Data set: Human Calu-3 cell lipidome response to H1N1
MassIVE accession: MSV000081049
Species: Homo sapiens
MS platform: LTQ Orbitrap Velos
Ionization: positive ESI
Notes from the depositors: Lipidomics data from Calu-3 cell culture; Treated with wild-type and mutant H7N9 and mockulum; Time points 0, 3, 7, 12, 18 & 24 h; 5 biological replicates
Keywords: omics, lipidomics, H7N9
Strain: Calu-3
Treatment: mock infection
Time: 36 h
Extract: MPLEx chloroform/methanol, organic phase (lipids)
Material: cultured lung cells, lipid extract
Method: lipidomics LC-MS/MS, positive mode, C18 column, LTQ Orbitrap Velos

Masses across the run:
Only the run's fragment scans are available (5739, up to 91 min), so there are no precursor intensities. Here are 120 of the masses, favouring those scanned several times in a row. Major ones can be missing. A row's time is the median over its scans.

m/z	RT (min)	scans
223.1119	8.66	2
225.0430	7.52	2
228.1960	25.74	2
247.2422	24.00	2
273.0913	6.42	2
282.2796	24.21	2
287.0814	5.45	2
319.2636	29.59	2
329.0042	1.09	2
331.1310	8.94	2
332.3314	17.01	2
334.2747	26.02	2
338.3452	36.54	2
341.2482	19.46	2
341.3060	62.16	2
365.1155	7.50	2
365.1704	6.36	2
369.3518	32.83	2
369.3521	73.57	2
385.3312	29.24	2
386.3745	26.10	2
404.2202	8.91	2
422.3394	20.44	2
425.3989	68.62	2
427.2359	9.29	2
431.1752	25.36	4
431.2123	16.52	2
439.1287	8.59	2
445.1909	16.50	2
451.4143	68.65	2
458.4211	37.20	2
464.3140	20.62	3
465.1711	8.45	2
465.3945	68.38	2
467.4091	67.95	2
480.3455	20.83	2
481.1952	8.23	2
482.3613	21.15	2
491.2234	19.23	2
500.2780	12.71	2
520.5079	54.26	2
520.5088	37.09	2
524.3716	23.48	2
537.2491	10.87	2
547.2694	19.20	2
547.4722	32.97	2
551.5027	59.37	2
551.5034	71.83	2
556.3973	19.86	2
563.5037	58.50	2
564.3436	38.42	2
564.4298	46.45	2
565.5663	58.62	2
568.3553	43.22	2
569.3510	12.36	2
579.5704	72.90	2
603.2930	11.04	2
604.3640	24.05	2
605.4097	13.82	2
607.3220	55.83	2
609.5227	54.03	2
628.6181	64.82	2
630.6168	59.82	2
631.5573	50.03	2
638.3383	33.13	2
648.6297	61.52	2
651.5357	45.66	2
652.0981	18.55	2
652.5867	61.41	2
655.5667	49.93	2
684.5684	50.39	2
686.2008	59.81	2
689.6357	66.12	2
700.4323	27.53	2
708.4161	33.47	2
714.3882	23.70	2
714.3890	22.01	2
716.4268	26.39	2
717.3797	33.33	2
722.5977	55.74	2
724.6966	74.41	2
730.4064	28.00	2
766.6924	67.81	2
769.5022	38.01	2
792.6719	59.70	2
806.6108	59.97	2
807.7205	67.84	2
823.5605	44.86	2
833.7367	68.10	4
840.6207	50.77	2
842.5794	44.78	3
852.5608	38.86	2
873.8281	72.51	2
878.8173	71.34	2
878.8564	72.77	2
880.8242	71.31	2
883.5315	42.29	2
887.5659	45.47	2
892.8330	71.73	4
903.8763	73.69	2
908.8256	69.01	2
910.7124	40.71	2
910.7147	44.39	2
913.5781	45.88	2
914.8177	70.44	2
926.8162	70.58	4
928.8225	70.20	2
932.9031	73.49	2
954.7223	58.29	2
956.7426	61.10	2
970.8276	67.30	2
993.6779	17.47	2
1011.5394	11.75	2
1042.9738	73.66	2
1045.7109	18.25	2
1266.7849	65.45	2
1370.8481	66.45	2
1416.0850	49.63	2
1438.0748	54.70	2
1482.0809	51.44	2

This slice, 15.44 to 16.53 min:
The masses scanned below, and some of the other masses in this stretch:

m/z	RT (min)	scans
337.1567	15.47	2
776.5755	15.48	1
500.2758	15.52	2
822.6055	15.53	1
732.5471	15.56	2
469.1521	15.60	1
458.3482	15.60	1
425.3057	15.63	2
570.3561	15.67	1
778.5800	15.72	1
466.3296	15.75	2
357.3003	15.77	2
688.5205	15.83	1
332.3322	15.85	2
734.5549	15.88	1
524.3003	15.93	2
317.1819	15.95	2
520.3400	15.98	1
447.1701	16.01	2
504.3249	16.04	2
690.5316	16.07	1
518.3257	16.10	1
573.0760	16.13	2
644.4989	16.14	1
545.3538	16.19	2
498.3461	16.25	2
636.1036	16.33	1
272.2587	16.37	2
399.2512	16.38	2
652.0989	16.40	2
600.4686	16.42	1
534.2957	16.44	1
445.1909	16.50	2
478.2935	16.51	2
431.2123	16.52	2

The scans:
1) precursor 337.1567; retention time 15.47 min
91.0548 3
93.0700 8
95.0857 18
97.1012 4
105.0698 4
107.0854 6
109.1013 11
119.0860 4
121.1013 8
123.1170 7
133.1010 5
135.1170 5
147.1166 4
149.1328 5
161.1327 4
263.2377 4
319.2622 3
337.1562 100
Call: Fragments with one fitting formula: 161.1327 C12H17+, 149.1328 C11H17+, 147.1166 C11H15+, 135.1170 C10H15+, 133.1010 C10H13+, 123.1170 C9H15+, 121.1013 C9H13+, 119.0860 C9H11+, 109.1013 C8H13+, 107.0854 C8H11+, 105.0698 C8H9+, 97.1012 C7H13+, 95.0857 C7H11+, 93.0700 C7H9+, 91.0548 C7H7+. Often a marker: 91.0548 (benzyl or tropylium); isomers are possible. Tentative formulas, best first: C18H26O4P+ 0.14. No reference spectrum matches.

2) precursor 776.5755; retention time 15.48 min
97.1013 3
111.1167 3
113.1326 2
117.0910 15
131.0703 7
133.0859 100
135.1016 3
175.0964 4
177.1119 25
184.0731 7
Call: [M+NH4]+ of C38H78O14; a weak lead is CCCCCCCCCCCCOCCOCCOCCOCCOCCOCCOCCOCCOCCOCCOCCOCCOCCO or something close to it. Likely class: Organooxygen compounds.
Annotated peaks:
117.0910 C6H13O2+
131.0703 C6H11O3+
133.0859 C6H13O3+
177.1119 C8H17O4+
Structure candidates for C38H78O14 [M+NH4]+, most likely first:
CCCCCCCCCCCCOCCOCCOCCOCCOCCOCCOCCOCCOCCOCCOCCOCCOCCO (0.34)
not listed (0.66)

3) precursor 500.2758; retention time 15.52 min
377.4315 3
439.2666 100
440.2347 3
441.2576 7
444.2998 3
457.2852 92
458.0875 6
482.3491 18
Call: The ion is C23H44NNaO7P+. A better scan would help confirm this.

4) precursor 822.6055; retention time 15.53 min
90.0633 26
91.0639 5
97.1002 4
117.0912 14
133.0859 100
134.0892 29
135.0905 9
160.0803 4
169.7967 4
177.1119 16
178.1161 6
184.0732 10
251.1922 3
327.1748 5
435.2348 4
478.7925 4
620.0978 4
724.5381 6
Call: Best ion formula, uncertain: C40H86NO15+. What was isolated is the M+2 isotope of that ion.

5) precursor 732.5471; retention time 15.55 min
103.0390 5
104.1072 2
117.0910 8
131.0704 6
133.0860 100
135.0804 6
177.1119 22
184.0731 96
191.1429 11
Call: Fragments with one fitting formula: 135.0804 C9H11O+, 133.0860 C6H13O3+, 131.0704 C6H11O3+, 117.0910 C6H13O2+, 103.0390 C4H7O3+. Often a marker: 133.0860 (polyethylene glycol unit); isomers are possible. No confident formula. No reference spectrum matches.

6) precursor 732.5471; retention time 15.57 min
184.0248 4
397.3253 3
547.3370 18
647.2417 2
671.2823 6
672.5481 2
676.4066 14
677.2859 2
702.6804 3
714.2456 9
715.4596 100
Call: Best ion formula, uncertain: C36H78NO13+. A better scan would help confirm this. Some main peaks are unassigned, so the spectrum may be mixed.

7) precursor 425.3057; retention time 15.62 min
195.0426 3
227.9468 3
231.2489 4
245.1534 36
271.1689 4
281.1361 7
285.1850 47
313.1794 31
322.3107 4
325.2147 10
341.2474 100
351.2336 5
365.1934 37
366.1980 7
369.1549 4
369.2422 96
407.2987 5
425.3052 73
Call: Best ion formula, uncertain: C28H41O3+.
Annotated peaks:
245.1534 C16H21O2+
285.1850 C19H25O2+
313.1794 C20H25O3+
341.2474 C23H33O2+ loss of C5H8O
369.2422 C24H33O3+ loss of C4H8
425.3052 C28H41O3+ (precursor)
Structure candidates for C28H40O3 [M+H]+, most likely first:
CC(C)(C)C1=CC(=C2C=C(C(C)(C)C)C(=O)C3(C(C)(C)C)OC23)C=C(C(C)(C)C)C1=O (in silico) (0.06)
CC(C)(C)C1=CC2(C=C(C(C)(C)C)C1=O)OC21C=C(C(C)(C)C)C(=O)C(C(C)(C)C)=C1 (in silico) (0.05)
CC(C)(C)C1=CC(=C2C=C(C(C)(C)C)C(=O)C(C(C)(C)C)=C2O)C=C(C(C)(C)C)C1=O (in silico) (0.03)
not listed (0.86)

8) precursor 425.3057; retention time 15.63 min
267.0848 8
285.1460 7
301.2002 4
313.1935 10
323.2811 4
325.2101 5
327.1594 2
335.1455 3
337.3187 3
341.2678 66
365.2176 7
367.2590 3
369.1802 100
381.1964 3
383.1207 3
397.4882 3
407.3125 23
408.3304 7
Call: Best ion formula, uncertain: C28H41O3+. A better scan would help confirm this. Some main peaks are unassigned, so the spectrum may be mixed.

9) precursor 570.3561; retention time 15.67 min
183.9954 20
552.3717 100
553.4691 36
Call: The ion is C30H53NO7P+. A better scan would help confirm this. Some main peaks are unassigned, so the spectrum may be mixed.

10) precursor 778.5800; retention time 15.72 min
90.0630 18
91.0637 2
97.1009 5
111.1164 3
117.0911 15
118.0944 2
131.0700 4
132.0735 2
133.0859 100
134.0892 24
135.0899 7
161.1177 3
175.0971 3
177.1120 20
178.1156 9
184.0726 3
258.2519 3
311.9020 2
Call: Fragments with one fitting formula: 133.0859 C6H13O3+, 117.0911 C6H13O2+, 97.1009 C7H13+. Often a marker: 133.0859 (polyethylene glycol unit); isomers are possible. No confident formula. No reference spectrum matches.

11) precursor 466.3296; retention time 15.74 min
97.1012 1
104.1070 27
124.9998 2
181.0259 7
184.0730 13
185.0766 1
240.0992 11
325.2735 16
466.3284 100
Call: C23H49NO6P+; most likely C23H48NO6P as [M+H]+. No structure assigned.
Annotated peaks:
104.1070 C5H14NO+
124.9998 C2H6O4P+
181.0259 C5H10O5P+
184.0730 C5H15NO4P+
240.0992 C8H19NO5P+
325.2735 C20H37O3+
466.3284 C23H49NO6P+ (precursor)

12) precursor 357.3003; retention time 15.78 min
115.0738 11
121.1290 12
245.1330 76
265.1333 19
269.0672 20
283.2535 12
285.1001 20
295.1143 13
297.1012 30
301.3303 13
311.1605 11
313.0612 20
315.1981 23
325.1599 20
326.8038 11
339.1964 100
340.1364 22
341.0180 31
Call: The ion is C21H41O4+. A better scan would help confirm this. Some main peaks are unassigned, so the spectrum may be mixed.

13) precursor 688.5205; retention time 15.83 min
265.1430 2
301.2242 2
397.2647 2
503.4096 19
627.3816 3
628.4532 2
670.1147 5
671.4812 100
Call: Best ion formula, uncertain: C34H74NO12+. A better scan would help confirm this.

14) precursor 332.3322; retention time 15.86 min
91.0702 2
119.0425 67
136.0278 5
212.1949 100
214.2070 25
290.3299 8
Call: The ion is C23H42N+. A better scan would help confirm this.

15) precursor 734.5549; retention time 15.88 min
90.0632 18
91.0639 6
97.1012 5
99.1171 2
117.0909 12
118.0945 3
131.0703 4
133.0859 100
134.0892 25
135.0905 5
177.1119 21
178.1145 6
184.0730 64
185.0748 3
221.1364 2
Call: Fragments with one fitting formula: 133.0859 C6H13O3+, 117.0909 C6H13O2+. Often a marker: 133.0859 (polyethylene glycol unit); isomers are possible. Tentative formulas, best first: C41H77NNaO8+ 0.12. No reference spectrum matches.

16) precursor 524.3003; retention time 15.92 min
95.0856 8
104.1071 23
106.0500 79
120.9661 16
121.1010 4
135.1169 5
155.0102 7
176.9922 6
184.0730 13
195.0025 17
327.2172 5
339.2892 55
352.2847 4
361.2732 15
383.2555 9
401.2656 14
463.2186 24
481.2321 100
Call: The ion is C24H47NO9P+. Likely class: Glycerophospholipids.
Annotated peaks:
95.0856 C7H11+
104.1071 C5H14NO+
106.0500 C3H8NO3+
121.1010 C9H13+
135.1169 C10H15+
155.0102 C3H8O5P+
184.0730 C5H15NO4P+
327.2172 C18H31O5+
339.2892 C21H39O3+
352.2847 C21H38NO3+
361.2732 C23H37O3+
383.2555 C18H40O6P+
401.2656 C18H42O7P+

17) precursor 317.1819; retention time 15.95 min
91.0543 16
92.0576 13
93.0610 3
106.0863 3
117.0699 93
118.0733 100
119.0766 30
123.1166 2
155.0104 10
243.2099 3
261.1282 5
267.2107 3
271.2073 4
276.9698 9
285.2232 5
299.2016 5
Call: Best ion formula, uncertain: C13H25N4O5+. This spectrum alone may not be enough to confirm it.
Annotated peaks:
91.0543 C7H7+
117.0699 C9H9+
Structure candidates for C13H24N4O5 [M+H]+, most likely first:
Gly-Gln-Ile, CCC(C)C(NC(=O)C(CCC(N)=O)NC(=O)CN)C(=O)O (0.17)
Gly-Gln-Leu, CC(C)CC(NC(=O)C(CCC(N)=O)NC(=O)CN)C(=O)O (0.03)
not listed (0.80)

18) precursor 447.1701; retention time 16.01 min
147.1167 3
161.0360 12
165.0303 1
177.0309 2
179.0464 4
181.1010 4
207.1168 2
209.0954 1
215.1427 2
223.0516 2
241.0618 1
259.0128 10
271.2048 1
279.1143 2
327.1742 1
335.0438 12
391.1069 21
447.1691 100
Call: C21H27N4O5S+; most likely C21H26N4O5S as [M+H]+. No structure assigned. A better scan would help confirm this.
Annotated peaks:
147.1167 C11H15+
215.1427 C15H19O+
259.0128 C7H7N4O5S+
271.2048 C19H27O+
335.0438 C13H11N4O5S+
391.1069 C17H19N4O5S+ loss of C4H8
447.1691 C21H27N4O5S+ (precursor)
Structure candidates for C21H26N4O5S [M+H]+, most likely first:
Ersentilide, CS(=O)(=O)Nc1ccc(OCC(O)CNCCOc2ccc(-n3ccnc3)cc2)cc1 (0.30)
not listed (0.70)

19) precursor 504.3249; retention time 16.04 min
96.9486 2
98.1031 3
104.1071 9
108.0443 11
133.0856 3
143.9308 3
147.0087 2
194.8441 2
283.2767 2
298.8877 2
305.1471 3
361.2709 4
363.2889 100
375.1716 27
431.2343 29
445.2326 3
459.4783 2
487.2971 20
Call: Best ion formula, uncertain: C29H47NO4P+. A better scan would help confirm this.

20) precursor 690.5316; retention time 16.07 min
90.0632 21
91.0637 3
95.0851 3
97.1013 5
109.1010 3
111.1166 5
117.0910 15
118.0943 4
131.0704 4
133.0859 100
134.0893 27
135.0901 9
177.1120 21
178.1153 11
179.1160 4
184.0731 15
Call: Fragments with one fitting formula: 133.0859 C6H13O3+, 117.0910 C6H13O2+, 97.1013 C7H13+. Often a marker: 133.0859 (polyethylene glycol unit); isomers are possible. Tentative formulas, best first: C41H72NO7+ 0.28. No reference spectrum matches.

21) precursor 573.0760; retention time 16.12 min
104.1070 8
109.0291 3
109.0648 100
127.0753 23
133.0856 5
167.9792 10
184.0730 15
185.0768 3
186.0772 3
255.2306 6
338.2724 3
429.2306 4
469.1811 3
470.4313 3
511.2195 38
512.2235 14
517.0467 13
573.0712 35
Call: Fragments with one fitting formula: 127.0753 C7H11O2+, 109.0648 C7H9O+, 104.1070 C5H14NO+. No confident formula. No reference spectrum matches.

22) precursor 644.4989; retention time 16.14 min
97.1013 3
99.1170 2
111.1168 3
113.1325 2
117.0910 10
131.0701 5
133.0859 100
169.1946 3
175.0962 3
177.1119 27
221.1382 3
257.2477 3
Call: [M+NH4]+ of C32H66O11; a weak lead is CCCCCCCCCCCCOCCOCCOCCOCCOCCOCCOCCOCCOCCOCCO or something close to it.
Annotated peaks:
117.0910 C6H13O2+
131.0701 C6H11O3+
133.0859 C6H13O3+
177.1119 C8H17O4+

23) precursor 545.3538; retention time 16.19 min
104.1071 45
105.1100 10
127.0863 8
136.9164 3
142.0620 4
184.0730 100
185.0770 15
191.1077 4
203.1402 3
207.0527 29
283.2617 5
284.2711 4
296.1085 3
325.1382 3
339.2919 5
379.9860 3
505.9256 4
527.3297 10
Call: Fragments with one fitting formula: 127.0863 C6H11N2O+, 104.1071 C5H14NO+. Often a marker: 104.1071 (choline); isomers are possible. No confident formula. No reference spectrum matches.

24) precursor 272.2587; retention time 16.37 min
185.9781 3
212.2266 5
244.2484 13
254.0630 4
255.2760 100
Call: The ion is C16H34NO2+. Some main peaks are unassigned, so the spectrum may be mixed.

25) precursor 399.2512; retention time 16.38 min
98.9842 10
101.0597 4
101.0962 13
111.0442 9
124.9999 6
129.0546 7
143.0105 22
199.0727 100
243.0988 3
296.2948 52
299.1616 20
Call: [M+H]+ of C18H39O7P; probably Tri(butoxyethyl)phosphate, CCCCOCCOP(=O)(OCCOCCCC)OCCOCCCC or a near isomer. Likely class: Organic phosphoric acids and derivatives.
Annotated peaks:
98.9842 H4O4P+
101.0962 C6H13O+
111.0442 C6H7O2+
124.9999 C2H6O4P+
129.0546 C6H9O3+
143.0105 C2H8O5P+
199.0727 C6H16O5P+
299.1616 C12H28O6P+
Structure candidates for C18H39O7P [M+H]+, most likely first:
Tri(butoxyethyl)phosphate, CCCCOCCOP(=O)(OCCOCCCC)OCCOCCCC (0.45)
not listed (0.55)

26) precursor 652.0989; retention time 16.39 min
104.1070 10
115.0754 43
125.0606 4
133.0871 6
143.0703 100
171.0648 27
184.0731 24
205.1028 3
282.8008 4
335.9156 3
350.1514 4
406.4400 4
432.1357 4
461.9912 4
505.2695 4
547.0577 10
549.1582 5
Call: Fragments with one fitting formula: 143.0703 C7H11O3+, 115.0754 C6H11O2+, 104.1070 C5H14NO+. No confident formula. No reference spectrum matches.

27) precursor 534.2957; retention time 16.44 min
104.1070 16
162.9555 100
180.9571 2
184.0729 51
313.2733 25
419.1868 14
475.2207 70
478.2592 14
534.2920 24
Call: A weak lead: LPC 16:0, C24H50NO7P, [M+K]+.
Annotated peaks:
104.1070 C5H14NO+
162.9555 C2H5KO4P+
313.2733 C19H37O3+
475.2207 C21H41KO7P+ loss of C3H9N
534.2920 C24H50KNO7P+ (precursor)

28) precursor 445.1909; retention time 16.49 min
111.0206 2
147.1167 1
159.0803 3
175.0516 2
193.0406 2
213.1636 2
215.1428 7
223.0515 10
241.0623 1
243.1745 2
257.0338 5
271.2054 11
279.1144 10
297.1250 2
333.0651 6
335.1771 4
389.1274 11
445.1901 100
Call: Precursor loses C4H8 to 389.1274. Fragments with one fitting formula: 147.1167 C11H15+. Tentative formulas, best first: C21H35O6P2+ 0.25. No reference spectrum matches.

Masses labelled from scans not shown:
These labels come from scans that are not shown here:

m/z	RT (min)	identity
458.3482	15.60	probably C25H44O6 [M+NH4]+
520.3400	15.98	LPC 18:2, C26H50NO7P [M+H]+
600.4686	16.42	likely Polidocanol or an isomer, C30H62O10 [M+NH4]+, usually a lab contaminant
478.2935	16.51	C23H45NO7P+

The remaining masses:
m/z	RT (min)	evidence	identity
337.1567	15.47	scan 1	unknown
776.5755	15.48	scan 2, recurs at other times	tentatively CCCCCCCCCCCCOCCOCCOCCOCCOCCOCCOCCOCCOCCOCCOCCOCCOCCO or an isomer, C38H78O14 [M+NH4]+, usually a lab contaminant (perhaps background, or a peak's tail)
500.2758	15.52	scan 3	probably C23H44NNaO7P+
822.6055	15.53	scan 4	perhaps an isotope peak of C40H86NO15+
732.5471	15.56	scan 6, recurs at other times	tentatively C36H78NO13+ (the spectrum may be mixed) (perhaps background, or a peak's tail)
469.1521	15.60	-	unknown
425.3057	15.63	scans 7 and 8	tentatively C28H41O3+
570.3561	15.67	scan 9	probably C30H53NO7P+ (the spectrum may be mixed)
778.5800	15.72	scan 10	unknown
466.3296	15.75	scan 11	probably C23H48NO6P [M+H]+
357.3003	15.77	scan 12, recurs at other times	probably C21H41O4+ (the spectrum may be mixed) (perhaps background, or a peak's tail)
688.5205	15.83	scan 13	tentatively C34H74NO12+
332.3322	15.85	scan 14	probably C23H42N+
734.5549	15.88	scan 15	unknown
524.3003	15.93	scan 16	C24H47NO9P+
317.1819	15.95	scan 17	tentatively C13H25N4O5+
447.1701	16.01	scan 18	probably C21H26N4O5S [M+H]+
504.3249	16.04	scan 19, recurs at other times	tentatively C29H47NO4P+ (perhaps background, or a peak's tail)
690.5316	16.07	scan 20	unknown
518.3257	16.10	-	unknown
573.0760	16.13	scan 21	unknown
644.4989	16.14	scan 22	tentatively CCCCCCCCCCCCOCCOCCOCCOCCOCCOCCOCCOCCOCCOCCO or an isomer, C32H66O11 [M+NH4]+, usually a lab contaminant
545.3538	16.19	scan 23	unknown
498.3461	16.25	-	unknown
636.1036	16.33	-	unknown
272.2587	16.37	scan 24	probably C16H34NO2+ (the spectrum may be mixed)
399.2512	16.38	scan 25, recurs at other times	likely Tri(butoxyethyl)phosphate or an isomer, C18H39O7P [M+H]+, usually a lab contaminant (perhaps background, or a peak's tail)
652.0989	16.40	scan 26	unknown
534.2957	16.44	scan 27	tentatively LPC 16:0, C24H50NO7P [M+K]+
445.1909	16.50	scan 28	unknown
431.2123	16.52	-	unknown